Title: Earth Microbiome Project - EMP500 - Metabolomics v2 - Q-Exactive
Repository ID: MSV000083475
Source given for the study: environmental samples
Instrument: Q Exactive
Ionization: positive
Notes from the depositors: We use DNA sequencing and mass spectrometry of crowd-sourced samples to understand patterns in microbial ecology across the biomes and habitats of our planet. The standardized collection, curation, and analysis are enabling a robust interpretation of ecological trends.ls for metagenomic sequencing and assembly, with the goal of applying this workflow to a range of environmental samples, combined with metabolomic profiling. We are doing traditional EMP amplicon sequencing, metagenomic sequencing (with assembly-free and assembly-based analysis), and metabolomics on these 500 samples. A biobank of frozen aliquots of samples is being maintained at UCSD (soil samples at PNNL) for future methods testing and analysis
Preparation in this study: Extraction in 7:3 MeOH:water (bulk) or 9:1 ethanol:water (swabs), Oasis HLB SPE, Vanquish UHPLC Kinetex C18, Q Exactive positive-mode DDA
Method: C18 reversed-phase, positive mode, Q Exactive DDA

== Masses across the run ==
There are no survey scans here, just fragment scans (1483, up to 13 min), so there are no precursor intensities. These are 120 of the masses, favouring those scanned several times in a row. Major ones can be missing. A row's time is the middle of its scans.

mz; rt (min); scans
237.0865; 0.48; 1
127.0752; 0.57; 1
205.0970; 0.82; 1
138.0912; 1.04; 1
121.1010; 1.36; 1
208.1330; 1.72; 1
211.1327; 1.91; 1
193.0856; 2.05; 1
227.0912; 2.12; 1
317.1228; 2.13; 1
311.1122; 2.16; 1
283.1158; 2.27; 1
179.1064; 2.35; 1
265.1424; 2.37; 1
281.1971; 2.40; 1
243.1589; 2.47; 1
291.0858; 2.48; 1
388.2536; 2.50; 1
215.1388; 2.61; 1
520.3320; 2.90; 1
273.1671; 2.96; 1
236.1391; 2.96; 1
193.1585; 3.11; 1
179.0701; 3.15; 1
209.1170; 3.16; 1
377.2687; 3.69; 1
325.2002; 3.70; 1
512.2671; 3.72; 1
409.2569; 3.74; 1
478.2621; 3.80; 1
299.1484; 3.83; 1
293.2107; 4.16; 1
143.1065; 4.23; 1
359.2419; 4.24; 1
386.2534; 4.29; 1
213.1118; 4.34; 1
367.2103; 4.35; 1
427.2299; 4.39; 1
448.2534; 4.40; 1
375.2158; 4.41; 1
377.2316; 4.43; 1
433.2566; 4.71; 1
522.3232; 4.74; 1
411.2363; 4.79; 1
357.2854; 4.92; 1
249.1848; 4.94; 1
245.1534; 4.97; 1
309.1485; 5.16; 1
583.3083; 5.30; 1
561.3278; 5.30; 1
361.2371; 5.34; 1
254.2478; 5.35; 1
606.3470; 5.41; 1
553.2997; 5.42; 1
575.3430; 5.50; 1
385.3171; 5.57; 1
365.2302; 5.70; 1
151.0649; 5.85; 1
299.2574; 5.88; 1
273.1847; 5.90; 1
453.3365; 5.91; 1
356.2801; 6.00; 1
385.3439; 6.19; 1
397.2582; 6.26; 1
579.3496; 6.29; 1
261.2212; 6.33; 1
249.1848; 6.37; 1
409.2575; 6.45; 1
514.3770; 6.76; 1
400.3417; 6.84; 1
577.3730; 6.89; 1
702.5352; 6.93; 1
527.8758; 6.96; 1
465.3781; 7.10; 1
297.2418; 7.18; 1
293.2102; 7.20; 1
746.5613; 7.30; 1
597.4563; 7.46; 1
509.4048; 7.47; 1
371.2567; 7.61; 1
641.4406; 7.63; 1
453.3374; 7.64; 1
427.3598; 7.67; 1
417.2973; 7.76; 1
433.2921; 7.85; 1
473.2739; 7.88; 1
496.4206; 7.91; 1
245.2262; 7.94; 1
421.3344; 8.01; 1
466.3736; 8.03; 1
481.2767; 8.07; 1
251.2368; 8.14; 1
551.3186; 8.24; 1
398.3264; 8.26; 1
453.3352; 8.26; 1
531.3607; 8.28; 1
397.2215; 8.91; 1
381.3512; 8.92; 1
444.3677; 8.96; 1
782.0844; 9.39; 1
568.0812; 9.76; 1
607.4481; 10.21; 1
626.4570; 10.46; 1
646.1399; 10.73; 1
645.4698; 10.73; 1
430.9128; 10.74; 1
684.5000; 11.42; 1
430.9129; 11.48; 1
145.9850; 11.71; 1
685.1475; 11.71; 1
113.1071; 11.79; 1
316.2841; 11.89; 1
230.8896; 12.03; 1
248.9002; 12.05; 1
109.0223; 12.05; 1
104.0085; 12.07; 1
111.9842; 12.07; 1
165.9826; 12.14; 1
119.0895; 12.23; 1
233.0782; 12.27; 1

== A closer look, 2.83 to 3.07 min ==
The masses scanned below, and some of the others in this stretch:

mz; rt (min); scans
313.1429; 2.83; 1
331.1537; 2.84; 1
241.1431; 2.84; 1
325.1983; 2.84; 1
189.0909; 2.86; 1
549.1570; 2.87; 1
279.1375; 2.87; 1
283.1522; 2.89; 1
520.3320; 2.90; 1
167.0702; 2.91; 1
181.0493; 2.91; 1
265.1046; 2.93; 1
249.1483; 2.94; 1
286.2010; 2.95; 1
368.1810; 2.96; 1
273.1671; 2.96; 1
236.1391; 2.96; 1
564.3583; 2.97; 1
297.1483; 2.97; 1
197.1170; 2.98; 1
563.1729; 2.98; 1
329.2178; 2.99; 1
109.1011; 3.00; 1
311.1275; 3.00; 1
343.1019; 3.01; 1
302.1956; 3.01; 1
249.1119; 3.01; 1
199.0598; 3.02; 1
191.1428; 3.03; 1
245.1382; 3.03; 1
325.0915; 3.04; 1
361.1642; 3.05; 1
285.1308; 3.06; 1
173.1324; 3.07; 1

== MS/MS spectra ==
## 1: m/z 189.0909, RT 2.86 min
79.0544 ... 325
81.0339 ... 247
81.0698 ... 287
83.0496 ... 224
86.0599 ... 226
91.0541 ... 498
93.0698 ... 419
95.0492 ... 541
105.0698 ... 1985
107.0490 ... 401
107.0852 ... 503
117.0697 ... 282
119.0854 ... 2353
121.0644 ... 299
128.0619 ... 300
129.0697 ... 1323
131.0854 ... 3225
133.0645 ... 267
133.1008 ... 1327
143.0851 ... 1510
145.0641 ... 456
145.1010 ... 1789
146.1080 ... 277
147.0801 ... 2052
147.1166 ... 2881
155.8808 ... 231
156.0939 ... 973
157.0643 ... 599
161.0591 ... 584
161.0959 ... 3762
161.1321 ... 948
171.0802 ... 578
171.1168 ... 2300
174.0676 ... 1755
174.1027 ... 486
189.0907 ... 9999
Ion formula C12H13O2+; adduct and structure open. (p = 1.00).
Peaks: 189.0907: C12H13O2+ precursor; 174.0676: C11H10O2+•; 171.0802: C12H11O+ loss of H2O; 161.0959: C11H13O+ loss of CO; 161.0591: C10H9O2+ loss of C2H4; 157.0643: C11H9O+ loss of CH4O; 147.0801: C10H11O+ loss of C2H2O; 145.1010: C11H13+ loss of CO2; 145.0641: C10H9O+ loss of C2H4O; 143.0851: C11H11+ loss of CH2O2; 133.1008: C10H13+ loss of C2O2; 133.0645: C9H9O+ loss of C3H4O; 131.0854: C10H11+ loss of C2H2O2; 129.0697: C10H9+ loss of C2H4O2; 121.0644: C8H9O+ loss of C4H4O; 119.0854: C9H11+ loss of C3H2O2; 117.0697: C9H9+ loss of C3H4O2; 107.0852: C8H11+ loss of C4H2O2; 107.0490: C7H7O+ loss of C5H6O; 105.0698: C8H9+ loss of C4H4O2; 95.0492: C6H7O+ loss of C6H6O; 93.0698: C7H9+ loss of C5H4O2; 91.0541: C7H7+ loss of C5H6O2; 83.0496: C5H7O+ loss of C7H6O; 81.0698: C6H9+ loss of C6H4O2; 81.0339: C5H5O+ loss of C7H8O; 79.0544: C6H7+ loss of C6H6O2

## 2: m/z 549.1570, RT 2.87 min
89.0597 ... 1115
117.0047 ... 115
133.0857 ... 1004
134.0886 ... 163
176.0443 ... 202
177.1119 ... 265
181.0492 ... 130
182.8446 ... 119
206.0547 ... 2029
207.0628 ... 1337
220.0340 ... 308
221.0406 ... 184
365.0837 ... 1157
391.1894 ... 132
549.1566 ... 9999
Likely formula C24H30O13 ([M+Na]+, ion C24H30NaO13+). (p = 0.98). Class: Tannins.
Peaks: 549.1566: C24H30NaO13+ precursor; 365.0837: C15H18NaO9+ loss of C9H12O4; 220.0340: C9H9NaO5+•; 207.0628: C9H12NaO4+; 206.0547: C9H11NaO4+•; 181.0492: C9H9O4+; 177.1119: C8H17O4+; 133.0857: C6H13O3+; 89.0597: C4H9O2+
Possible structures for C24H30O13 [M+Na]+ (probability): COc1cc(C(=O)OCC2OC(Oc3c(OC)cc(CO)cc3OC)C(O)C(O)C2O)cc(OC)c1O (in silico): 0.16; COc1cc(C(=O)OCC2OC(Oc3cc(OC)c(OC)c(OC)c3)C(O)C(O)C2O)cc(OC)c1O: 0.07; COc1cc(OC)c(OC2OC(COC(=O)c3cc(OC)c(O)c(OC)c3)C(O)C(O)C2O)c(OC)c1 (in silico): 0.03; other: 0.74

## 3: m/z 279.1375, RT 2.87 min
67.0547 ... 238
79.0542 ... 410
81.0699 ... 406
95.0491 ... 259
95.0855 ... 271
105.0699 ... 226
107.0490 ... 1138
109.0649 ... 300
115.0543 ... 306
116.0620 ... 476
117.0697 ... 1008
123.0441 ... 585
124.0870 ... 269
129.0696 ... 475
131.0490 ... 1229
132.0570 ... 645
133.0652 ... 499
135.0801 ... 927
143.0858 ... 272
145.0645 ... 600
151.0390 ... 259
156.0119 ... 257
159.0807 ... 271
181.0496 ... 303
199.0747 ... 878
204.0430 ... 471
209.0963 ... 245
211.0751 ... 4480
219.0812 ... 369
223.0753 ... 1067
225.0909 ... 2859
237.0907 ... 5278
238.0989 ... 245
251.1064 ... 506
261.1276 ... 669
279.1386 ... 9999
Ion formula C19H19O2+; adduct and structure open. (p = 0.96).
Peaks: 279.1386: C19H19O2+ precursor; 261.1276: C19H17O+ loss of H2O; 251.1064: C17H15O2+ loss of C2H4; 237.0907: C16H13O2+ loss of C3H6; 225.0909: C15H13O2+ loss of C4H6; 223.0753: C15H11O2+ loss of C4H8; 219.0812: C16H11O+ loss of C3H8O; 211.0751: C14H11O2+ loss of C5H8; 209.0963: C15H13O+ loss of C4H6O; 199.0747: C13H11O2+ loss of C6H8; 159.0807: C11H11O+ loss of C8H8O; 145.0645: C10H9O+ loss of C9H10O; 143.0858: C11H11+ loss of C8H8O2; 135.0801: C9H11O+ loss of C10H8O; 133.0652: C9H9O+ loss of C10H10O; 132.0570: C9H8O+•; 131.0490: C9H7O+ loss of C10H12O; 129.0696: C10H9+ loss of C9H10O2; 123.0441: C7H7O2+ loss of C12H12; 117.0697: C9H9+ loss of C10H10O2; 115.0543: C9H7+ loss of C10H12O2; 109.0649: C7H9O+ loss of C12H10O; 107.0490: C7H7O+ loss of C12H12O; 105.0699: C8H9+ loss of C11H10O2; 95.0855: C7H11+ loss of C12H8O2; 95.0491: C6H7O+ loss of C13H12O; 81.0699: C6H9+ loss of C13H10O2; 79.0542: C6H7+; 67.0547: C5H7+

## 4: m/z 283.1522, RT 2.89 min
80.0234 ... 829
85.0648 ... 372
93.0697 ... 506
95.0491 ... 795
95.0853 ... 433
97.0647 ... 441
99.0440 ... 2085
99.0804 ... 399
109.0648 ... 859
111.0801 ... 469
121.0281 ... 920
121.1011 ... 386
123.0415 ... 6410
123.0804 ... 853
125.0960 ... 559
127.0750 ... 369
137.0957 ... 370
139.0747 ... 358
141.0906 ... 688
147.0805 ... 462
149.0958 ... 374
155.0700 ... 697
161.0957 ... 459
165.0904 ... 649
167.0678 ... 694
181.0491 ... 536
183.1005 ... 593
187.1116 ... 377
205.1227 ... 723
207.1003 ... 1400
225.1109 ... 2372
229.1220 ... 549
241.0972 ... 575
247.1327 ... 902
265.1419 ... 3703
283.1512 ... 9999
Losses from the precursor: H2O to 265.1419. Fragments with one fitting formula: 155.0700 C8H11O3+, 149.0958 C10H13O+, 141.0906 C8H13O2+, 137.0957 C9H13O+, 127.0750 C7H11O2+, 125.0960 C8H13O+, 123.0804 C8H11O+, 111.0801 C7H11O+, 109.0648 C7H9O+, 99.0804 C6H11O+, 99.0440 C5H7O2+, 97.0647 C6H9O+, 95.0853 C7H11+, 95.0491 C6H7O+, 93.0697 C7H9+, 85.0648 C5H9O+. Formula: undetermined. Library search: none.

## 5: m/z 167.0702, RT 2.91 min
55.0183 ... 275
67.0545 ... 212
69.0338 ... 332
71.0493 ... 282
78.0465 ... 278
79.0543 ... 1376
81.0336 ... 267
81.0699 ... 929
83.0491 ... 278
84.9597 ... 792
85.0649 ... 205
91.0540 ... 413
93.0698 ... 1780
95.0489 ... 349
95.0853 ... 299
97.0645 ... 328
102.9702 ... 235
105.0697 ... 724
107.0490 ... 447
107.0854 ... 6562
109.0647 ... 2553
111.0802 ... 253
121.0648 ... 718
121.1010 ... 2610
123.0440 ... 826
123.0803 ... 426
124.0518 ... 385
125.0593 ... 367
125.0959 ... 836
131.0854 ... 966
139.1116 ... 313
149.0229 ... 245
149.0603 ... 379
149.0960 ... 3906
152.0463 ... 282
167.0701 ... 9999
Likely formula C9H10O3 ([M+H]+, ion C9H11O3+). (p = 0.84).
Peaks: 167.0701: C9H11O3+ precursor; 149.0603: C9H9O2+ loss of H2O; 125.0593: C7H9O2+ loss of C2H2O; 123.0803: C8H11O+ loss of CO2; 123.0440: C7H7O2+ loss of C2H4O; 121.0648: C8H9O+ loss of CH2O2; 109.0647: C7H9O+ loss of C2H2O2; 107.0490: C7H7O+ loss of C2H4O2; 105.0697: C8H9+ loss of CH2O3; 97.0645: C6H9O+ loss of C3H2O2; 95.0853: C7H11+ loss of C2O3; 95.0489: C6H7O+ loss of C3H4O2; 93.0698: C7H9+ loss of C2H2O3; 91.0540: C7H7+ loss of C2H4O3; 83.0491: C5H7O+ loss of C4H4O2; 81.0699: C6H9+ loss of C3H2O3; 81.0336: C5H5O+ loss of C4H6O2; 79.0543: C6H7+ loss of C3H4O3; 71.0493: C4H7O+ loss of C5H4O2; 69.0338: C4H5O+ loss of C5H6O2; 55.0183: C3H3O+ loss of C6H8O2

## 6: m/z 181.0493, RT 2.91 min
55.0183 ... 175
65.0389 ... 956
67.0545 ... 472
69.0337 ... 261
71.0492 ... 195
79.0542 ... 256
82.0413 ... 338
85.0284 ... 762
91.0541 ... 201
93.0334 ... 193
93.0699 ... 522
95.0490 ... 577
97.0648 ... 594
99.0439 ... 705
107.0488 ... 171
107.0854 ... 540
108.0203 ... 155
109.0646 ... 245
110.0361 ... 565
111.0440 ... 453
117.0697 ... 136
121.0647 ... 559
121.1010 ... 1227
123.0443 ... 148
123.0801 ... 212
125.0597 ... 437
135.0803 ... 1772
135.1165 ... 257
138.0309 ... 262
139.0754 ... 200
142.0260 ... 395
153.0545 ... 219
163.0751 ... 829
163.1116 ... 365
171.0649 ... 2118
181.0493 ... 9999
Ion formula C9H9O4+; adduct and structure open. (p = 1.00).
Peaks: 181.0493: C9H9O4+ precursor; 153.0545: C8H9O3+ loss of CO; 142.0260: C6H6O4+•; 138.0309: C7H6O3+•; 125.0597: C7H9O2+ loss of C2O2; 123.0443: C7H7O2+ loss of C2H2O2; 111.0440: C6H7O2+ loss of C3H2O2; 110.0361: C6H6O2+•; 109.0646: C7H9O+ loss of C2O3; 107.0488: C7H7O+ loss of C2H2O3; 99.0439: C5H7O2+ loss of C4H2O2; 97.0648: C6H9O+ loss of C3O3; 95.0490: C6H7O+ loss of C3H2O3; 93.0699: C7H9+ loss of C2O4; 93.0334: C6H5O+ loss of C3H4O3; 91.0541: C7H7+ loss of C2H2O4; 85.0284: C4H5O2+ loss of C5H4O2; 79.0542: C6H7+ loss of C3H2O4; 69.0337: C4H5O+ loss of C5H4O3; 67.0545: C5H7+ loss of C4H2O4; 65.0389: C5H5+ loss of C4H4O4; 55.0183: C3H3O+ loss of C6H6O3

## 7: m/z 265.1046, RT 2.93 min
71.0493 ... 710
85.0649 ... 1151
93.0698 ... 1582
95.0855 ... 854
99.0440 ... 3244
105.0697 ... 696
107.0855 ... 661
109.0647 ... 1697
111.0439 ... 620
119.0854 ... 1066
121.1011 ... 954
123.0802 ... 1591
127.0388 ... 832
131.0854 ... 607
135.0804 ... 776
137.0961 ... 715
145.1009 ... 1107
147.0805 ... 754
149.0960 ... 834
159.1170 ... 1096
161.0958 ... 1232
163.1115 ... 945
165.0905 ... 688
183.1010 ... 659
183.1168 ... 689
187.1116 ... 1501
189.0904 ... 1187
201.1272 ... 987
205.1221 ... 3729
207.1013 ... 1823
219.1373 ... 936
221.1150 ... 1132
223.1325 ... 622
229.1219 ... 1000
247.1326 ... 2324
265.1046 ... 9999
Likely formula C12H18O5 ([M+Na]+, ion C12H18NaO5+). (p = 0.80).
Peaks: 265.1046: C12H18NaO5+ precursor; 221.1150: C11H18NaO3+ loss of CO2; 207.1013: C12H15O3+; 189.0904: C12H13O2+; 183.1010: C10H15O3+ loss of C2H3NaO2; 165.0905: C10H13O2+ loss of C2H5NaO3; 163.1115: C11H15O+ loss of CH3NaO4; 161.0958: C11H13O+; 149.0960: C10H13O+ loss of C2H5NaO4; 147.0805: C10H11O+; 145.1009: C11H13+; 137.0961: C9H13O+ loss of C3H5NaO4; 135.0804: C9H11O+ loss of C3H7NaO4; 131.0854: C10H11+; 127.0388: C6H7O3+ loss of C6H11NaO2; 123.0802: C8H11O+ loss of C4H7NaO4; 119.0854: C9H11+ loss of C3H7NaO5; 111.0439: C6H7O2+ loss of C6H11NaO3; 109.0647: C7H9O+ loss of C5H9NaO4; 107.0855: C8H11+ loss of C4H7NaO5; 105.0697: C8H9+ loss of C4H9NaO5; 99.0440: C5H7O2+ loss of C7H11NaO3; 95.0855: C7H11+ loss of C5H7NaO5; 93.0698: C7H9+ loss of C5H9NaO5; 85.0649: C5H9O+ loss of C7H9NaO4; 71.0493: C4H7O+ loss of C8H11NaO4

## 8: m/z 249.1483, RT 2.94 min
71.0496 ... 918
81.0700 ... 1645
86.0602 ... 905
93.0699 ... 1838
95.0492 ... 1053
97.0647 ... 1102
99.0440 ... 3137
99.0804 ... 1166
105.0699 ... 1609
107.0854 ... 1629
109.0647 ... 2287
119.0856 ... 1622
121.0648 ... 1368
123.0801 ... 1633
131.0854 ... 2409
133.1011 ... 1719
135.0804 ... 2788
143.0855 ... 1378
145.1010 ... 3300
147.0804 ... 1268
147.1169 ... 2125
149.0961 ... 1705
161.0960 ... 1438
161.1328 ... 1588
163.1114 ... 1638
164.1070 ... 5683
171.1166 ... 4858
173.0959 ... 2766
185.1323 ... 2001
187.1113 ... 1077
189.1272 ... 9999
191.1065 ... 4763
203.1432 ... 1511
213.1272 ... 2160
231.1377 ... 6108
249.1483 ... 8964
Ion formula C15H21O3+; adduct and structure open. (p = 1.00).
Peaks: 249.1483: C15H21O3+ precursor; 231.1377: C15H19O2+ loss of H2O; 213.1272: C15H17O+ loss of 2 H2O; 203.1432: C14H19O+ loss of CH2O2; 191.1065: C12H15O2+ loss of C3H6O; 189.1272: C13H17O+ loss of C2H4O2; 187.1113: C13H15O+ loss of C2H6O2; 185.1323: C14H17+ loss of CH2O2 + H2O; 173.0959: C12H13O+ loss of C3H8O2; 171.1166: C13H15+ loss of C2H6O3; 163.1114: C11H15O+ loss of C4H6O2; 161.1328: C12H17+ loss of C3H4O3; 161.0960: C11H13O+ loss of C4H8O2; 149.0961: C10H13O+ loss of C5H8O2; 147.1169: C11H15+ loss of C4H6O3; 147.0804: C10H11O+ loss of C5H10O2; 145.1010: C11H13+ loss of C4H8O3; 143.0855: C11H11+ loss of C4H10O3; 135.0804: C9H11O+ loss of C6H10O2; 133.1011: C10H13+ loss of C5H8O3; 131.0854: C10H11+ loss of C5H10O3; 123.0801: C8H11O+ loss of C7H10O2; 121.0648: C8H9O+ loss of C7H12O2; 119.0856: C9H11+ loss of C6H10O3; 109.0647: C7H9O+ loss of C8H12O2; 107.0854: C8H11+ loss of C7H10O3; 105.0699: C8H9+ loss of C7H12O3; 99.0804: C6H11O+ loss of C9H10O2; 99.0440: C5H7O2+ loss of C10H14O; 97.0647: C6H9O+ loss of C9H12O2; 95.0492: C6H7O+ loss of C9H14O2; 93.0699: C7H9+ loss of C8H12O3; 81.0700: C6H9+ loss of C9H12O3; 71.0496: C4H7O+ loss of C11H14O2

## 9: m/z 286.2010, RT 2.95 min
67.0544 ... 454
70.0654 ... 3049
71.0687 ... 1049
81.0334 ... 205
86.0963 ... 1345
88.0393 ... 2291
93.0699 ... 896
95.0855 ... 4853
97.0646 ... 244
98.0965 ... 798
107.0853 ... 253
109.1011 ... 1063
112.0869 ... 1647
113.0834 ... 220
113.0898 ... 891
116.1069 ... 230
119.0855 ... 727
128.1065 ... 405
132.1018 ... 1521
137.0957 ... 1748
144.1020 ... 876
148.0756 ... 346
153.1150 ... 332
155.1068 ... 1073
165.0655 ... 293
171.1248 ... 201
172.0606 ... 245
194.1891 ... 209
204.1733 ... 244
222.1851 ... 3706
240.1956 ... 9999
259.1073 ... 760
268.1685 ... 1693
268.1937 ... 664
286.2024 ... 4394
Ion formula C15H28NO4+; adduct and structure open. (p = 1.00).
Peaks: 286.2024: C15H28NO4+ precursor; 240.1956: C14H26NO2+ loss of CH2O2; 222.1851: C14H24NO+ loss of CH2O2 + H2O; 155.1068: C9H15O2+ loss of C6H13NO2; 144.1020: C7H14NO2+ loss of C8H14O2; 137.0957: C9H13O+ loss of C6H15NO3; 132.1018: C6H14NO2+ loss of C9H14O2; 128.1065: C7H14NO+ loss of C8H14O3; 119.0855: C9H11+; 109.1011: C8H13+ loss of C7H15NO4; 98.0965: C6H12N+ loss of C9H16O4; 95.0855: C7H11+ loss of C8H17NO4; 93.0699: C7H9+ loss of C8H19NO4; 88.0393: C3H6NO2+ loss of C12H22O2; 86.0963: C5H12N+; 70.0654: C4H8N+; 67.0544: C5H7+

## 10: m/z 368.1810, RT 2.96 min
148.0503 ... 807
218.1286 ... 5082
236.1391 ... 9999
Likely formula C17H25N3O6 ([M+H]+, ion C17H26N3O6+). (p = 0.92). Class: Pyrimidine nucleosides.
Peaks: 236.1391: C12H18N3O2+ loss of C5H8O4; 218.1286: C12H16N3O+ loss of C5H10O5; 148.0503: C7H6N3O+
Possible structures for C17H25N3O6 [M+H]+ (probability): CCCCCC(O)c1cnc2ccn(C3OC(CO)C(O)C3O)c(=O)n12 (in silico): 0.15; other: 0.85

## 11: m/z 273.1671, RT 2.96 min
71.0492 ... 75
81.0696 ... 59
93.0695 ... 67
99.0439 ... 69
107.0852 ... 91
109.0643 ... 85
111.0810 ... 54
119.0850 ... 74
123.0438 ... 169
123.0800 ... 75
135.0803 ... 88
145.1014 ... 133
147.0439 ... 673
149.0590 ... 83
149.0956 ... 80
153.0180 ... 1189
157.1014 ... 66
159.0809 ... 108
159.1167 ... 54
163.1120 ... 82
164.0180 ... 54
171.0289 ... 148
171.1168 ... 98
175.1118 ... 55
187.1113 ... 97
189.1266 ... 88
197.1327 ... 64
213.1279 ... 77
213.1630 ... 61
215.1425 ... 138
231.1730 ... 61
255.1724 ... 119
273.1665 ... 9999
Ion formula C12H26NaO5+; adduct and structure open. This ion alone may not settle the call.

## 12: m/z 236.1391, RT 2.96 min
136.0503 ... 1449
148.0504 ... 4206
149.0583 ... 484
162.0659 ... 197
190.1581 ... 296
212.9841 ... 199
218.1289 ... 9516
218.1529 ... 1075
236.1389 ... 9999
Ion formula C12H18N3O2+; adduct and structure open. (p = 1.00).
Peaks: 236.1389: C12H18N3O2+ precursor; 218.1289: C12H16N3O+ loss of H2O; 148.0504: C7H6N3O+ loss of C5H12O; 136.0503: C6H6N3O+ loss of C6H12O

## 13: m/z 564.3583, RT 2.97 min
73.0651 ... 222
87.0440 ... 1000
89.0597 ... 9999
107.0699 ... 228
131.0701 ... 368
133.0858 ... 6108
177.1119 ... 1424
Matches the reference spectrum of dodecaethylene glycol. Formula C24H50O13, ion [M+NH4]+, structure OCCOCCOCCOCCOCCOCCOCCOCCOCCOCCOCCOCCO.
Peaks: 177.1119: C8H17O4+; 133.0858: C6H13O3+; 131.0701: C6H11O3+; 89.0597: C4H9O2+; 87.0440: C4H7O2+; 73.0651: C4H9O+

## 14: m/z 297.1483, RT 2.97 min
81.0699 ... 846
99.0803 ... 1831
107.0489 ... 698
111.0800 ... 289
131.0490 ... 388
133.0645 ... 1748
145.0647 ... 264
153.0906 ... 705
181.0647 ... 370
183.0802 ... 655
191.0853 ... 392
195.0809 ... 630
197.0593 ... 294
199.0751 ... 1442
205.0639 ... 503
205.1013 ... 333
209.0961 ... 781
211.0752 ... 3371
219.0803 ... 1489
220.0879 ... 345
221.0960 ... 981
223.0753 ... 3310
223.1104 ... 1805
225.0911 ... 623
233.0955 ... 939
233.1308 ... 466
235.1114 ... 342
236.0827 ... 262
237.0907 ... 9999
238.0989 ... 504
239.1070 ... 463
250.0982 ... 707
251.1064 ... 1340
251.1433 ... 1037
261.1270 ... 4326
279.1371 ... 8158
Ion formula C19H21O3+; adduct and structure open. (p = 1.00).
Peaks: 279.1371: C19H19O2+ loss of H2O; 261.1270: C19H17O+ loss of 2 H2O; 251.1433: C18H19O+ loss of CH2O2; 251.1064: C17H15O2+ loss of C2H6O; 239.1070: C16H15O2+ loss of C3H6O; 237.0907: C16H13O2+ loss of C3H8O; 233.0955: C17H13O+; 225.0911: C15H13O2+ loss of C4H8O; 223.0753: C15H11O2+ loss of C4H10O; 221.0960: C16H13O+ loss of C3H8O2; 219.0803: C16H11O+; 211.0752: C14H11O2+ loss of C5H10O; 209.0961: C15H13O+ loss of C4H8O2; 199.0751: C13H11O2+ loss of C6H10O; 195.0809: C14H11O+ loss of C5H10O2; 183.0802: C13H11O+ loss of C6H10O2; 153.0906: C9H13O2+ loss of C10H8O; 133.0645: C9H9O+ loss of C10H12O2; 107.0489: C7H7O+ loss of C12H14O2; 99.0803: C6H11O+ loss of C13H10O2; 81.0699: C6H9+

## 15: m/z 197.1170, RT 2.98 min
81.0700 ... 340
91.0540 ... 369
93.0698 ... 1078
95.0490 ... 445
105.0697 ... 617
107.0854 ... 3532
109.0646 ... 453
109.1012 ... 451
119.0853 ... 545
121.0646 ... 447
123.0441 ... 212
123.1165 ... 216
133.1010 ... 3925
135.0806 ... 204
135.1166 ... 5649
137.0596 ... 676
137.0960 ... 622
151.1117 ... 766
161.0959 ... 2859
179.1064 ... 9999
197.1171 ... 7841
C11H16O3, seen as [M+H]+. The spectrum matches Loliolide, CC1(C)CC(O)CC2(C)OC(=O)C=C12 (MSI level 2).
Peaks: 197.1171: C11H17O3+ precursor; 179.1064: C11H15O2+ loss of H2O; 161.0959: C11H13O+ loss of 2 H2O; 151.1117: C10H15O+ loss of CH2O2; 137.0960: C9H13O+ loss of C2H4O2; 137.0596: C8H9O2+ loss of C3H8O; 135.1166: C10H15+ loss of CH2O3; 135.0806: C9H11O+ loss of C2H6O2; 133.1010: C10H13+ loss of CH2O2 + H2O; 123.1165: C9H15+ loss of C2H2O3; 123.0441: C7H7O2+ loss of C4H10O; 121.0646: C8H9O+ loss of C3H8O2; 119.0853: C9H11+ loss of C2H6O3; 109.1012: C8H13+ loss of C3H4O3; 109.0646: C7H9O+ loss of C4H8O2; 107.0854: C8H11+ loss of C3H6O3; 105.0697: C8H9+ loss of C3H8O3; 95.0490: C6H7O+ loss of C5H10O2; 93.0698: C7H9+ loss of C4H8O3; 91.0540: C7H7+ loss of C4H10O3; 81.0700: C6H9+ loss of C5H8O3

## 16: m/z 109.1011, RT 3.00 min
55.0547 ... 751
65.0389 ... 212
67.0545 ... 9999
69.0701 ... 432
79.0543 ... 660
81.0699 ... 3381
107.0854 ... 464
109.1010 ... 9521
Ion formula C8H13+; adduct and structure open. May be an in-source fragment. (p = 1.00).
Peaks: 109.1010: C8H13+ precursor; 81.0699: C6H9+ loss of C2H4; 79.0543: C6H7+ loss of C2H6; 69.0701: C5H9+ loss of C3H4; 67.0545: C5H7+ loss of C3H6; 55.0547: C4H7+ loss of C4H6

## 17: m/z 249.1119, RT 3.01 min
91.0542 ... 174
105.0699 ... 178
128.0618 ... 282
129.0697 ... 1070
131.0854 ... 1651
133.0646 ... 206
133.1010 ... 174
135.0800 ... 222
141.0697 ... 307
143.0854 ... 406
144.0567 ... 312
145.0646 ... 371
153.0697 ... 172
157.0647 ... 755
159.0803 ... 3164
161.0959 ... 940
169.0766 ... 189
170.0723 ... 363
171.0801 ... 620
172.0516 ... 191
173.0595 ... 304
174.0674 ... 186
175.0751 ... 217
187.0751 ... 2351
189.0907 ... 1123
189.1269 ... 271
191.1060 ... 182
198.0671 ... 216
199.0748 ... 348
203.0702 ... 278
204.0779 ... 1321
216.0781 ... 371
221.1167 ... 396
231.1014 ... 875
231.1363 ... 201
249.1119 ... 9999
Ion formula C14H17O4+; adduct and structure open. (p = 1.00).
Peaks: 249.1119: C14H17O4+ precursor; 231.1014: C14H15O3+ loss of H2O; 221.1167: C13H17O3+ loss of CO; 216.0781: C13H12O3+•; 204.0779: C12H12O3+•; 203.0702: C12H11O3+ loss of C2H6O; 199.0748: C13H11O2+; 191.1060: C12H15O2+ loss of C2H2O2; 189.0907: C12H13O2+ loss of C2H4O2; 187.0751: C12H11O2+ loss of C2H6O2; 175.0751: C11H11O2+ loss of C3H6O2; 173.0595: C11H9O2+ loss of C3H8O2; 171.0801: C12H11O+ loss of C2H6O3; 170.0723: C12H10O+•; 161.0959: C11H13O+ loss of C3H4O3; 159.0803: C11H11O+ loss of C3H6O3; 157.0647: C11H9O+ loss of C3H8O3; 153.0697: C12H9+; 145.0646: C10H9O+ loss of C4H8O3; 143.0854: C11H11+ loss of C3H6O4; 141.0697: C11H9+ loss of C3H8O4; 135.0800: C9H11O+ loss of C5H6O3; 133.1010: C10H13+ loss of C4H4O4; 133.0646: C9H9O+ loss of C5H8O3; 131.0854: C10H11+ loss of C4H6O4; 129.0697: C10H9+ loss of C4H8O4; 105.0699: C8H9+ loss of C6H8O4; 91.0542: C7H7+ loss of C7H10O4

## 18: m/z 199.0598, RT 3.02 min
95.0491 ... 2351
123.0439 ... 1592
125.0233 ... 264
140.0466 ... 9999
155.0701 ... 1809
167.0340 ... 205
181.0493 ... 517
[M+H]+, C9H10O5, COc1cc(C(=O)O)cc(OC)c1O, Syringic acid [level 2].
Peaks: 181.0493: C9H9O4+ loss of H2O; 167.0340: C8H7O4+ loss of CH4O; 155.0701: C8H11O3+ loss of CO2; 140.0466: C7H8O3+•; 125.0233: C6H5O3+ loss of C3H6O2; 123.0439: C7H7O2+ loss of C2H4O3; 95.0491: C6H7O+ loss of C3H4O4

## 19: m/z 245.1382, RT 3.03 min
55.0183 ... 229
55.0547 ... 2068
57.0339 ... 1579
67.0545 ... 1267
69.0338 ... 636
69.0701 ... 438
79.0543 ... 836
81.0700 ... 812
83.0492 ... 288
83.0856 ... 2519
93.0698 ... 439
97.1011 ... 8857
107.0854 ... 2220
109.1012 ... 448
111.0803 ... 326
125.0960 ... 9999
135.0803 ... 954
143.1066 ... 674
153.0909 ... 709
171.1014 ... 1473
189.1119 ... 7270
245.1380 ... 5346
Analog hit: Diethyl 2-methyl-3-oxosuccinate | CCOC(=O)C(=O)C(C)C(=O)OCC | [M+H]+ | delta +42.0470 | +C3H6. Ion C12H21O5+, neutral C12H20O5. The link is tentative.
Peaks: 245.1380: C12H21O5+ precursor; 189.1119: C9H17O4+ loss of C3H4O; 171.1014: C9H15O3+ loss of C3H6O2; 153.0909: C9H13O2+ loss of C3H8O3; 135.0803: C9H11O+; 125.0960: C8H13O+ loss of C4H8O4; 111.0803: C7H11O+ loss of C5H10O4; 109.1012: C8H13+ loss of C4H8O5; 107.0854: C8H11+ loss of C4H10O5; 97.1011: C7H13+ loss of C5H8O5; 93.0698: C7H9+ loss of C5H12O5; 83.0856: C6H11+ loss of C6H10O5; 81.0700: C6H9+ loss of C6H12O5; 79.0543: C6H7+ loss of C6H14O5; 69.0701: C5H9+ loss of C7H12O5; 69.0338: C4H5O+ loss of C8H16O4; 67.0545: C5H7+ loss of C7H14O5; 57.0339: C3H5O+ loss of C9H16O4; 55.0547: C4H7+ loss of C8H14O5

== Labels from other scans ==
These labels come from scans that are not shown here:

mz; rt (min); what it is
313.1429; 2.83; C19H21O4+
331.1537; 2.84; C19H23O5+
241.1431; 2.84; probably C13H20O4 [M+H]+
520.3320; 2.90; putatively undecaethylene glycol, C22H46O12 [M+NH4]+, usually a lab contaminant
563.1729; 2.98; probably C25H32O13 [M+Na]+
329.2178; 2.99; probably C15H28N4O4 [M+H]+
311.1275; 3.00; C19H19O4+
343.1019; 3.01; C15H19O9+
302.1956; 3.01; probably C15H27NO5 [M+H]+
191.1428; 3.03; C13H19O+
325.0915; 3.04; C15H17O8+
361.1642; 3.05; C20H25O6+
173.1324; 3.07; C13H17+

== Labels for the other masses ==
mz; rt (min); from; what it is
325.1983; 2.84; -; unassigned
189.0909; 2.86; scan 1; C12H13O2+
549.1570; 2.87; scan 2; probably C24H30O13 [M+Na]+
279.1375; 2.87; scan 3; C19H19O2+
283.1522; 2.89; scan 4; unassigned
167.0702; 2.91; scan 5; probably C9H10O3 [M+H]+
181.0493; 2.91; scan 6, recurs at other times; C9H9O4+ (perhaps background, or a peak's tail)
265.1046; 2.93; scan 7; probably C12H18O5 [M+Na]+
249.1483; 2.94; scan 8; C15H21O3+
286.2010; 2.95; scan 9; C15H28NO4+
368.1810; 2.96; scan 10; probably C17H25N3O6 [M+H]+
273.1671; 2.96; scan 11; probably C12H26NaO5+
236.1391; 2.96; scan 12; C12H18N3O2+
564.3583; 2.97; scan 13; putatively dodecaethylene glycol, C24H50O13 [M+NH4]+, usually a lab contaminant
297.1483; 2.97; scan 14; C19H21O3+
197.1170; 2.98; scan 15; putatively Loliolide, C11H16O3 [M+H]+
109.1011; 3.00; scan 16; C8H13+
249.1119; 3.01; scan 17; C14H17O4+
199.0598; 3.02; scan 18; putatively Syringic acid, C9H10O5 [M+H]+
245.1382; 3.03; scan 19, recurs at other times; probably C12H20O5 [M+H]+ (perhaps background, or a peak's tail)
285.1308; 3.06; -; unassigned